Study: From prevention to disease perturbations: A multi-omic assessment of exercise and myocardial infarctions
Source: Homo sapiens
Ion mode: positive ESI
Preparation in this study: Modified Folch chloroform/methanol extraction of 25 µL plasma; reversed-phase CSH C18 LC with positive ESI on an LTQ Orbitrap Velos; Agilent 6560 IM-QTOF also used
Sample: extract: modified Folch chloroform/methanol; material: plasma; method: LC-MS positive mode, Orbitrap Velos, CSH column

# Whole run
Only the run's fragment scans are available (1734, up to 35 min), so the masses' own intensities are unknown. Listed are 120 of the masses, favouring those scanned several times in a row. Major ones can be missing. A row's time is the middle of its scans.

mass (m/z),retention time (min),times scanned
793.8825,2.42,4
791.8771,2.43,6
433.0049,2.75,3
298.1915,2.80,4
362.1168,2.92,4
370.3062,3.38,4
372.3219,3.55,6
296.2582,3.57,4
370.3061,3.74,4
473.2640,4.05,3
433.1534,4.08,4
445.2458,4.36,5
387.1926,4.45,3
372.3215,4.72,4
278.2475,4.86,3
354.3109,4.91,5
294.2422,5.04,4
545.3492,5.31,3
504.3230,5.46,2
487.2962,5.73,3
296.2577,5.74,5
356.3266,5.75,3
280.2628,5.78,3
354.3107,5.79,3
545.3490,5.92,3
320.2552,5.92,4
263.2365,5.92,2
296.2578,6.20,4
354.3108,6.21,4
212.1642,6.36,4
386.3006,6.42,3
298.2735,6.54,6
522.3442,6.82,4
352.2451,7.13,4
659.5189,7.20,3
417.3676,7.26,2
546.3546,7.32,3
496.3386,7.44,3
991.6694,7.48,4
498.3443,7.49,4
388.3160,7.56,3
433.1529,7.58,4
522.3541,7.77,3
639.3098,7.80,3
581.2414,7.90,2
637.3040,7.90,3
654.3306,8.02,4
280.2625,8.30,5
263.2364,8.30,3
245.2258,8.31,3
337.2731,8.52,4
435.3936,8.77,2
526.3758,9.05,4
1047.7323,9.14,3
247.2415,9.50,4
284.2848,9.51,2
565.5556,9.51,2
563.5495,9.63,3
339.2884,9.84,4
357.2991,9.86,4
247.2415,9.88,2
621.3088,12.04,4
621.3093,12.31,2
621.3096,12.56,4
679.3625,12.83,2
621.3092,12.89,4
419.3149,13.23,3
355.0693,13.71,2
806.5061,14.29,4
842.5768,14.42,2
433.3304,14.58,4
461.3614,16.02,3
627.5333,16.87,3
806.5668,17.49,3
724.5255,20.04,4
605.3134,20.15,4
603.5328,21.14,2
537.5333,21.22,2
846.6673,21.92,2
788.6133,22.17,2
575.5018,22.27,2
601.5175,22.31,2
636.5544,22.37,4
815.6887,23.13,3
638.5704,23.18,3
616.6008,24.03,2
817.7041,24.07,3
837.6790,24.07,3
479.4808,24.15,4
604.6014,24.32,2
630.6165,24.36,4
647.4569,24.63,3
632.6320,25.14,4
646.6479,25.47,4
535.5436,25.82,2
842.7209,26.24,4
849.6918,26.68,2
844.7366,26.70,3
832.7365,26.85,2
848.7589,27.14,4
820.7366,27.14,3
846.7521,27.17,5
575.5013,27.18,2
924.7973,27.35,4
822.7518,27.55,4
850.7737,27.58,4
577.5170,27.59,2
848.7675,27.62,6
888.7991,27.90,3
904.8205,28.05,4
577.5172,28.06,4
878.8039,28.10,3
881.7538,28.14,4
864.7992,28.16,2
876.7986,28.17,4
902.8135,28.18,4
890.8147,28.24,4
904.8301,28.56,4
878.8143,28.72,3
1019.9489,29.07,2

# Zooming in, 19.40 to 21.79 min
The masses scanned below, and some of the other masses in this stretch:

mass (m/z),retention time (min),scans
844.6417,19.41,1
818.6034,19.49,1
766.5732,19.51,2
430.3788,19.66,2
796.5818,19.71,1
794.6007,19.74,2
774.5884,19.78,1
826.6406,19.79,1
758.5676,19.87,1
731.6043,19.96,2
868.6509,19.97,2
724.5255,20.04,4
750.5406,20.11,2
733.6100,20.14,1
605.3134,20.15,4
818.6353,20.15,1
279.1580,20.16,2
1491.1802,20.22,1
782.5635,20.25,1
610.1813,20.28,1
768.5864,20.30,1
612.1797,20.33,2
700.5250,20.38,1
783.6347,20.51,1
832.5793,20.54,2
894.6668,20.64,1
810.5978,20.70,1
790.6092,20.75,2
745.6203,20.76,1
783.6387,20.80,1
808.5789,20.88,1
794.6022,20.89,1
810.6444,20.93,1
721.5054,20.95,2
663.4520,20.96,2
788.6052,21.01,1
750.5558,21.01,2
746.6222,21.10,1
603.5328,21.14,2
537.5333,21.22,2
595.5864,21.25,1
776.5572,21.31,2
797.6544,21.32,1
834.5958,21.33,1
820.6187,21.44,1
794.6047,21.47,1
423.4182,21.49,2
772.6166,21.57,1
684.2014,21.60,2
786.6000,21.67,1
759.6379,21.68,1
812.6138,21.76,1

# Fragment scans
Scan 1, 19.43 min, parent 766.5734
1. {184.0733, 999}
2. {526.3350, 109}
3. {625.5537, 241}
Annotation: The ion is C44H81NO7P+. (p = 0.97). Likely class: Glycerophospholipids.
Peaks: 184.0733: C5H15NO4P+; 625.5537: C42H73O3+ (loss of C2H8NO4P)

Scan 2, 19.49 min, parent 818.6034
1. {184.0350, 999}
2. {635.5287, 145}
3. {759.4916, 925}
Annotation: Ion formula probably C48H85NO7P+.

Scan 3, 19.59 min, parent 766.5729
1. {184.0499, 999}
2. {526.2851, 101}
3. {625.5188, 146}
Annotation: Ion formula probably C44H81NO7P+. This scan alone may not settle the call. (p = 0.77)

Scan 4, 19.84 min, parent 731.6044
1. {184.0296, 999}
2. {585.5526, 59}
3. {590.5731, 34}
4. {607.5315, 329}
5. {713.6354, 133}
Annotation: The ion is C41H84N2O6P+. This scan alone may not settle the call.

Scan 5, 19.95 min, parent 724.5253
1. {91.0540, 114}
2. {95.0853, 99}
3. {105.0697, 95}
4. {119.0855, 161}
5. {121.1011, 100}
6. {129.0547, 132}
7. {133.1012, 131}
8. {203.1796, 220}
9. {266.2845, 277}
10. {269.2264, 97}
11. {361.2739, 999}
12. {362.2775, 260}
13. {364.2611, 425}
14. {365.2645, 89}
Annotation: The ion is C41H75NO7P+. (p = 1.00).
Peaks: 91.0540: C7H7+; 95.0853: C7H11+; 105.0697: C8H9+; 119.0855: C9H11+; 121.1011: C9H13+; 129.0547: C6H9O3+; 133.1012: C10H13+; 203.1796: C15H23+; 266.2845: C18H36N+; 269.2264: C20H29+; 361.2739: C23H37O3+; 364.2611: C18H39NO4P+

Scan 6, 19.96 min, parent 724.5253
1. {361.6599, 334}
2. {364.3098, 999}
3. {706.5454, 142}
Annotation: A weak lead: PE 36:3, C41H76NO8P, [M+H-H2O]+. (p = 0.61)

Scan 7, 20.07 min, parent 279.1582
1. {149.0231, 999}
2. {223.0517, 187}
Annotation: C16H23O4+; most likely C16H22O4 as [M+H]+. No structure assigned. (p = 0.77). Likely class: Benzene and substituted derivatives.
Peaks: 149.0231: C8H5O3+ (loss of C8H18O)
Chance of each structure for C16H22O4 [M+H]+: Diisobutyl phthalate, CC(C)COC(=O)c1ccccc1C(=O)OCC(C)C 27%; Dibutyl phthalate, CCCCOC(=O)c1ccccc1C(=O)OCCCC 7%; Octyl hydrogen phthalate, CCCCCCCCOC(=O)c1ccccc1C(=O)O 6%; something else 60%

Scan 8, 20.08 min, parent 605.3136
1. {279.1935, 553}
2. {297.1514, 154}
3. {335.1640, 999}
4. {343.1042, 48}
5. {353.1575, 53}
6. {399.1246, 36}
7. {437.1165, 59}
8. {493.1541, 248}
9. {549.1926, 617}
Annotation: The ion is C33H51O6P2+. This scan alone may not settle the call.

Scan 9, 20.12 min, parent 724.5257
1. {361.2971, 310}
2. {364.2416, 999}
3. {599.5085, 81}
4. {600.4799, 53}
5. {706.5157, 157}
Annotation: Ion formula probably C41H75NO7P+. This scan alone may not settle the call.

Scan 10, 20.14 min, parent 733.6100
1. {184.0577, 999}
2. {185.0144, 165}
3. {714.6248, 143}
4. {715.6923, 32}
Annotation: Formula candidates: C42H86O7P+, score 0.12.

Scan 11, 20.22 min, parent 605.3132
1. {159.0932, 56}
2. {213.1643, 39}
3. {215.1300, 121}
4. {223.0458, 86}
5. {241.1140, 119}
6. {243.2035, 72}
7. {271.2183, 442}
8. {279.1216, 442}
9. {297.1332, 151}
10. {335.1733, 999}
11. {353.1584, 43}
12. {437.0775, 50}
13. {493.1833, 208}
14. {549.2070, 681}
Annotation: The ion is C33H51O6P2+. This scan alone may not settle the call.

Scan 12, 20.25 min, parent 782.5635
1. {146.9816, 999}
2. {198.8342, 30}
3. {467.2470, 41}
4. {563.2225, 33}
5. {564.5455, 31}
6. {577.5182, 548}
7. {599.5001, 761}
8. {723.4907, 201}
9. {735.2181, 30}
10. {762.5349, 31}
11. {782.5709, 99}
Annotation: [M+Na]+ of PC 34:1, C42H82NO8P. (p = 0.94).
Peaks: 146.9816: C2H5NaO4P+; 599.5001: C37H68NaO4+ (loss of C5H14NO4P); 723.4907: C39H73NaO8P+ (loss of C3H9N); 782.5709: precursor

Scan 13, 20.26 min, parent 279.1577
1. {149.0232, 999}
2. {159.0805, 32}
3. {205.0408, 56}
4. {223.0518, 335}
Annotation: C16H23O4+; most likely C16H22O4 as [M+H]+. No structure assigned. (p = 0.99).
Peaks: 149.0232: C8H5O3+ (loss of C8H18O)

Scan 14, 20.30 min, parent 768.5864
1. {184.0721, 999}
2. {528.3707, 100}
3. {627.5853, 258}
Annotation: ether phosphatidylcholine; PC O-36:4; C44H82NO7P; [M+H]+.
Peaks: 627.5853: C39H80O3P+ (loss of C5H3NO4)

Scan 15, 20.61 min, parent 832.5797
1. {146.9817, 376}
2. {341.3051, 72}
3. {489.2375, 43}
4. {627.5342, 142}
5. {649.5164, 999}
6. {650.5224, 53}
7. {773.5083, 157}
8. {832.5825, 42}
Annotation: A weak lead: PC 38:4, C46H84NO8P, [M+Na]+. (p = 0.50).
Peaks: 146.9817: C2H5NaO4P+; 341.3051: C21H41O3+; 489.2375: C25H39NaO6P+; 773.5083: C43H75NaO8P+ (loss of C3H9N); 832.5825: precursor

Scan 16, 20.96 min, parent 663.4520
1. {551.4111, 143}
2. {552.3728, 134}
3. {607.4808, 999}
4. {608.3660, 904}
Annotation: The ion is C42H64O4P+. This scan alone may not settle the call. Some main peaks are unassigned, so the spectrum may be mixed.

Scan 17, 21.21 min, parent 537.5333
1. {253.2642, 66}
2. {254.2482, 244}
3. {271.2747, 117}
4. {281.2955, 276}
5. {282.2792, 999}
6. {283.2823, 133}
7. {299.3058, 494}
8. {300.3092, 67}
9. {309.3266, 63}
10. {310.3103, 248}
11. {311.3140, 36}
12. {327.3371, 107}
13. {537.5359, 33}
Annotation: [M+H]+ of C34H68N2O2; a weak lead is N-[2-(hexadecanoylamino)ethyl]hexadecanamide, CCCCCCCCCCCCCCCC(=O)NCCNC(=O)CCCCCCCCCCCCCCC or something close to it. (p = 0.56).
Peaks: 253.2642: C16H33N2+; 254.2482: C16H32NO+; 271.2747: C16H35N2O+; 281.2955: C18H37N2+; 282.2792: C18H36NO+; 299.3058: C18H39N2O+; 309.3266: C20H41N2+; 310.3103: C20H40NO+; 327.3371: C20H43N2O+; 537.5359: precursor

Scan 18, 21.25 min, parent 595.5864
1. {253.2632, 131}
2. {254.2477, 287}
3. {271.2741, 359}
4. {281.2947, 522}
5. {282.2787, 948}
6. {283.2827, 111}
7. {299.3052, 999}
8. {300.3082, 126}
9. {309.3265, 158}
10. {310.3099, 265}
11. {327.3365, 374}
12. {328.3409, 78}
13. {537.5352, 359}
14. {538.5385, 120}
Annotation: Formula candidates: C36H75N4O2+, score 0.18.

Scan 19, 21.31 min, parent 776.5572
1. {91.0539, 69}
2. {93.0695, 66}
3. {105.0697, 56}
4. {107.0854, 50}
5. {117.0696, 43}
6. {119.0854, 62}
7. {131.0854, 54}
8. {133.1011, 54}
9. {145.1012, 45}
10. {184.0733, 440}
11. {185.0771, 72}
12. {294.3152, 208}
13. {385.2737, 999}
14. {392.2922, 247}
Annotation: The ion is C45H79NO7P+. (p = 1.00).
Peaks: 91.0539: C7H7+; 93.0695: C7H9+; 105.0697: C8H9+; 107.0854: C8H11+; 117.0696: C9H9+; 119.0854: C9H11+; 131.0854: C10H11+; 133.1011: C10H13+; 145.1012: C11H13+; 184.0733: C5H15NO4P+; 294.3152: C20H40N+; 385.2737: C25H37O3+; 392.2922: C20H43NO4P+

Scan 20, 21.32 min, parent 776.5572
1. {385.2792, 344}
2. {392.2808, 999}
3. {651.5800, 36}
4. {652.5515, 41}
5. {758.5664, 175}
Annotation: The ion is C45H79NO7P+. This scan alone may not settle the call. (p = 0.91).
Peaks: 392.2808: C23H38NO4+

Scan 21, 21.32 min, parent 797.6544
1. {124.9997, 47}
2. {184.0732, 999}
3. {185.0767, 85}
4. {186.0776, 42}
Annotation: The ion is C46H90N2O6P+. (p = 0.98).
Peaks: 124.9997: C2H6O4P+; 184.0732: C5H15NO4P+

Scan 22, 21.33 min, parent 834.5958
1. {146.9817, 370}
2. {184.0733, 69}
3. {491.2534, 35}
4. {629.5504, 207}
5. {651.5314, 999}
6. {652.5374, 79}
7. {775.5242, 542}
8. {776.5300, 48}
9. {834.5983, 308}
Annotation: Ion formula probably C46H86NNaO8P+. (p = 0.59).
Peaks: 146.9817: C2H5NaO4P+; 775.5242: C43H77NaO8P+ (loss of C3H9N); 834.5983: precursor

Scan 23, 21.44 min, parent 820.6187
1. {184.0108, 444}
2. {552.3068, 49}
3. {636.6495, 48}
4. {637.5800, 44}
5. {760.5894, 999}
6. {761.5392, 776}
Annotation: The ion is C48H87NO7P+. This scan alone may not settle the call. Some main peaks are unassigned, so the spectrum may be mixed.

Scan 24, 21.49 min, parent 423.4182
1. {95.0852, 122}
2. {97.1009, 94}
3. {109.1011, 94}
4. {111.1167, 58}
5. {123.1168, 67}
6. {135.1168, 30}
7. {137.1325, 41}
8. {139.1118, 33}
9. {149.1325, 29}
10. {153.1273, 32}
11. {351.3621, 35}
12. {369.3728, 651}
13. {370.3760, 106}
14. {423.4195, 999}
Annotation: Formula candidates: C28H55O2+, score 0.84. The first would be C28H54O2 as [M+H]+. If C28H55O2+: fragment formulas: 369.3728 C24H49O2+, 351.3621 C24H47O+, 153.1273 C10H17O+, 149.1325 C11H17+, 139.1118 C9H15O+, 137.1325 C10H17+, 135.1168 C10H15+, 123.1168 C9H15+, 111.1167 C8H15+, 109.1011 C8H13+, 97.1009 C7H13+, 95.0852 C7H11+.

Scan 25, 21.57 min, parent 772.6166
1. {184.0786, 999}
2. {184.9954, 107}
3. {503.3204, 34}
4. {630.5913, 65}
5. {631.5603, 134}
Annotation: Ion formula probably C44H87NO7P+. This scan alone may not settle the call. Some main peaks are unassigned, so the spectrum may be mixed.

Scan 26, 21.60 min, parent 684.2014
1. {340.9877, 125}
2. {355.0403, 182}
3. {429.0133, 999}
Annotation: Reads as siloxane background ion. This scan alone may not settle the call. (p = 0.93)

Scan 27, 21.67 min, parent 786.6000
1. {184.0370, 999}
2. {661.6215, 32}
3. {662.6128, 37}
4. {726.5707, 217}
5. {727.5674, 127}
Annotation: Ion formula probably C44H85NO8P+. This scan alone may not settle the call. (p = 0.83).
Peaks: 184.0370: C4H11NO5P+

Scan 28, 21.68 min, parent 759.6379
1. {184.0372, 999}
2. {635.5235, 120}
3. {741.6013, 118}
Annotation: A weak lead: SM 38:1;O2, C43H87N2O6P, [M+H]+. This scan alone may not settle the call. (p = 0.59).
Peaks: 184.0372: C4H11NO5P+

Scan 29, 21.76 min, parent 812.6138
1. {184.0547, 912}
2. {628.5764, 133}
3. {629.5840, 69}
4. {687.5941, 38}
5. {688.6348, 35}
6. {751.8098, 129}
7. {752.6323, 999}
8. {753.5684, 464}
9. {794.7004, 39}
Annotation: C46H87NO8P+; most likely C46H86NO8P as [M+H]+. No structure assigned. This scan alone may not settle the call. (p = 0.89).
Peaks: 628.5764: C38H79NO3P+ (loss of C8H8O5); 629.5840: C42H77O3+ (loss of C4H10NO5P); 753.5684: C43H80NO7P+•

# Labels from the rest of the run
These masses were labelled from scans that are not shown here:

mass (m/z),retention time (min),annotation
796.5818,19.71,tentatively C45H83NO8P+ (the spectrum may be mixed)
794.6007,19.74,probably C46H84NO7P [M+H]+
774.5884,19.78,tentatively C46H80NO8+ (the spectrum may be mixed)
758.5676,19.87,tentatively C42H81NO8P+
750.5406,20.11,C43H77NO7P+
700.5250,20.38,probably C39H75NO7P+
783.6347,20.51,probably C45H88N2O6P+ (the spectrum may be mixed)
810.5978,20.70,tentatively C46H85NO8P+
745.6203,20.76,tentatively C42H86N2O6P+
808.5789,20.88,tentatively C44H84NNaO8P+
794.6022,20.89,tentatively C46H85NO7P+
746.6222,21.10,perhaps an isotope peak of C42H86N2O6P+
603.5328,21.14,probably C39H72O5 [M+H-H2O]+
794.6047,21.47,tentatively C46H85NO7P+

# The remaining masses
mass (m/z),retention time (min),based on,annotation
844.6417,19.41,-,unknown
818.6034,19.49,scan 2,tentatively C48H85NO7P+
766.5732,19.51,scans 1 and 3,C44H81NO7P+
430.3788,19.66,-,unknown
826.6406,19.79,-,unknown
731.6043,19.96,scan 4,probably C41H84N2O6P+
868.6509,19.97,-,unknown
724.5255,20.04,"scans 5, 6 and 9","tentatively PE 36:3, C41H76NO8P [M+H-H2O]+"
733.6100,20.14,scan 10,unknown
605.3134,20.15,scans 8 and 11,probably C33H51O6P2+
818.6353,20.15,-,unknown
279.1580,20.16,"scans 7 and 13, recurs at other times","probably C16H22O4 [M+H]+ (perhaps background, or a peak's tail)"
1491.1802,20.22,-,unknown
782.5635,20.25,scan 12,"PC 34:1, C42H82NO8P [M+Na]+"
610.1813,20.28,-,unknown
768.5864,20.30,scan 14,"PC O-36:4, C44H82NO7P [M+H]+"
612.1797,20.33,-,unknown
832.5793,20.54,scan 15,"tentatively PC 38:4, C46H84NO8P [M+Na]+"
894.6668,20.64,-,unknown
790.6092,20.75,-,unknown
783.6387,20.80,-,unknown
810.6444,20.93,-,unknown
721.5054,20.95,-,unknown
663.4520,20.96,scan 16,probably C42H64O4P+ (the spectrum may be mixed)
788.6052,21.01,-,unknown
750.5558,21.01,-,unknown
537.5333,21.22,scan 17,"tentatively N-[2-(hexadecanoylamino)ethyl]hexadecanamide or an isomer, C34H68N2O2 [M+H]+, usually a lab contaminant"
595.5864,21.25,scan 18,unknown
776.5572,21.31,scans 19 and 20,C45H79NO7P+
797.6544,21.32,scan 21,C46H90N2O6P+
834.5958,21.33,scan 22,tentatively C46H86NNaO8P+
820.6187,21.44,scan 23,probably C48H87NO7P+ (the spectrum may be mixed)
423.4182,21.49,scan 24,unknown
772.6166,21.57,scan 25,tentatively C44H87NO7P+ (the spectrum may be mixed)
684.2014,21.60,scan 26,probably a siloxane background ion
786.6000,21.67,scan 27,tentatively C44H85NO8P+
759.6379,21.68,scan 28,"tentatively SM 38:1;O2, C43H87N2O6P [M+H]+"
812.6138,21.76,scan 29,probably C46H86NO8P [M+H]+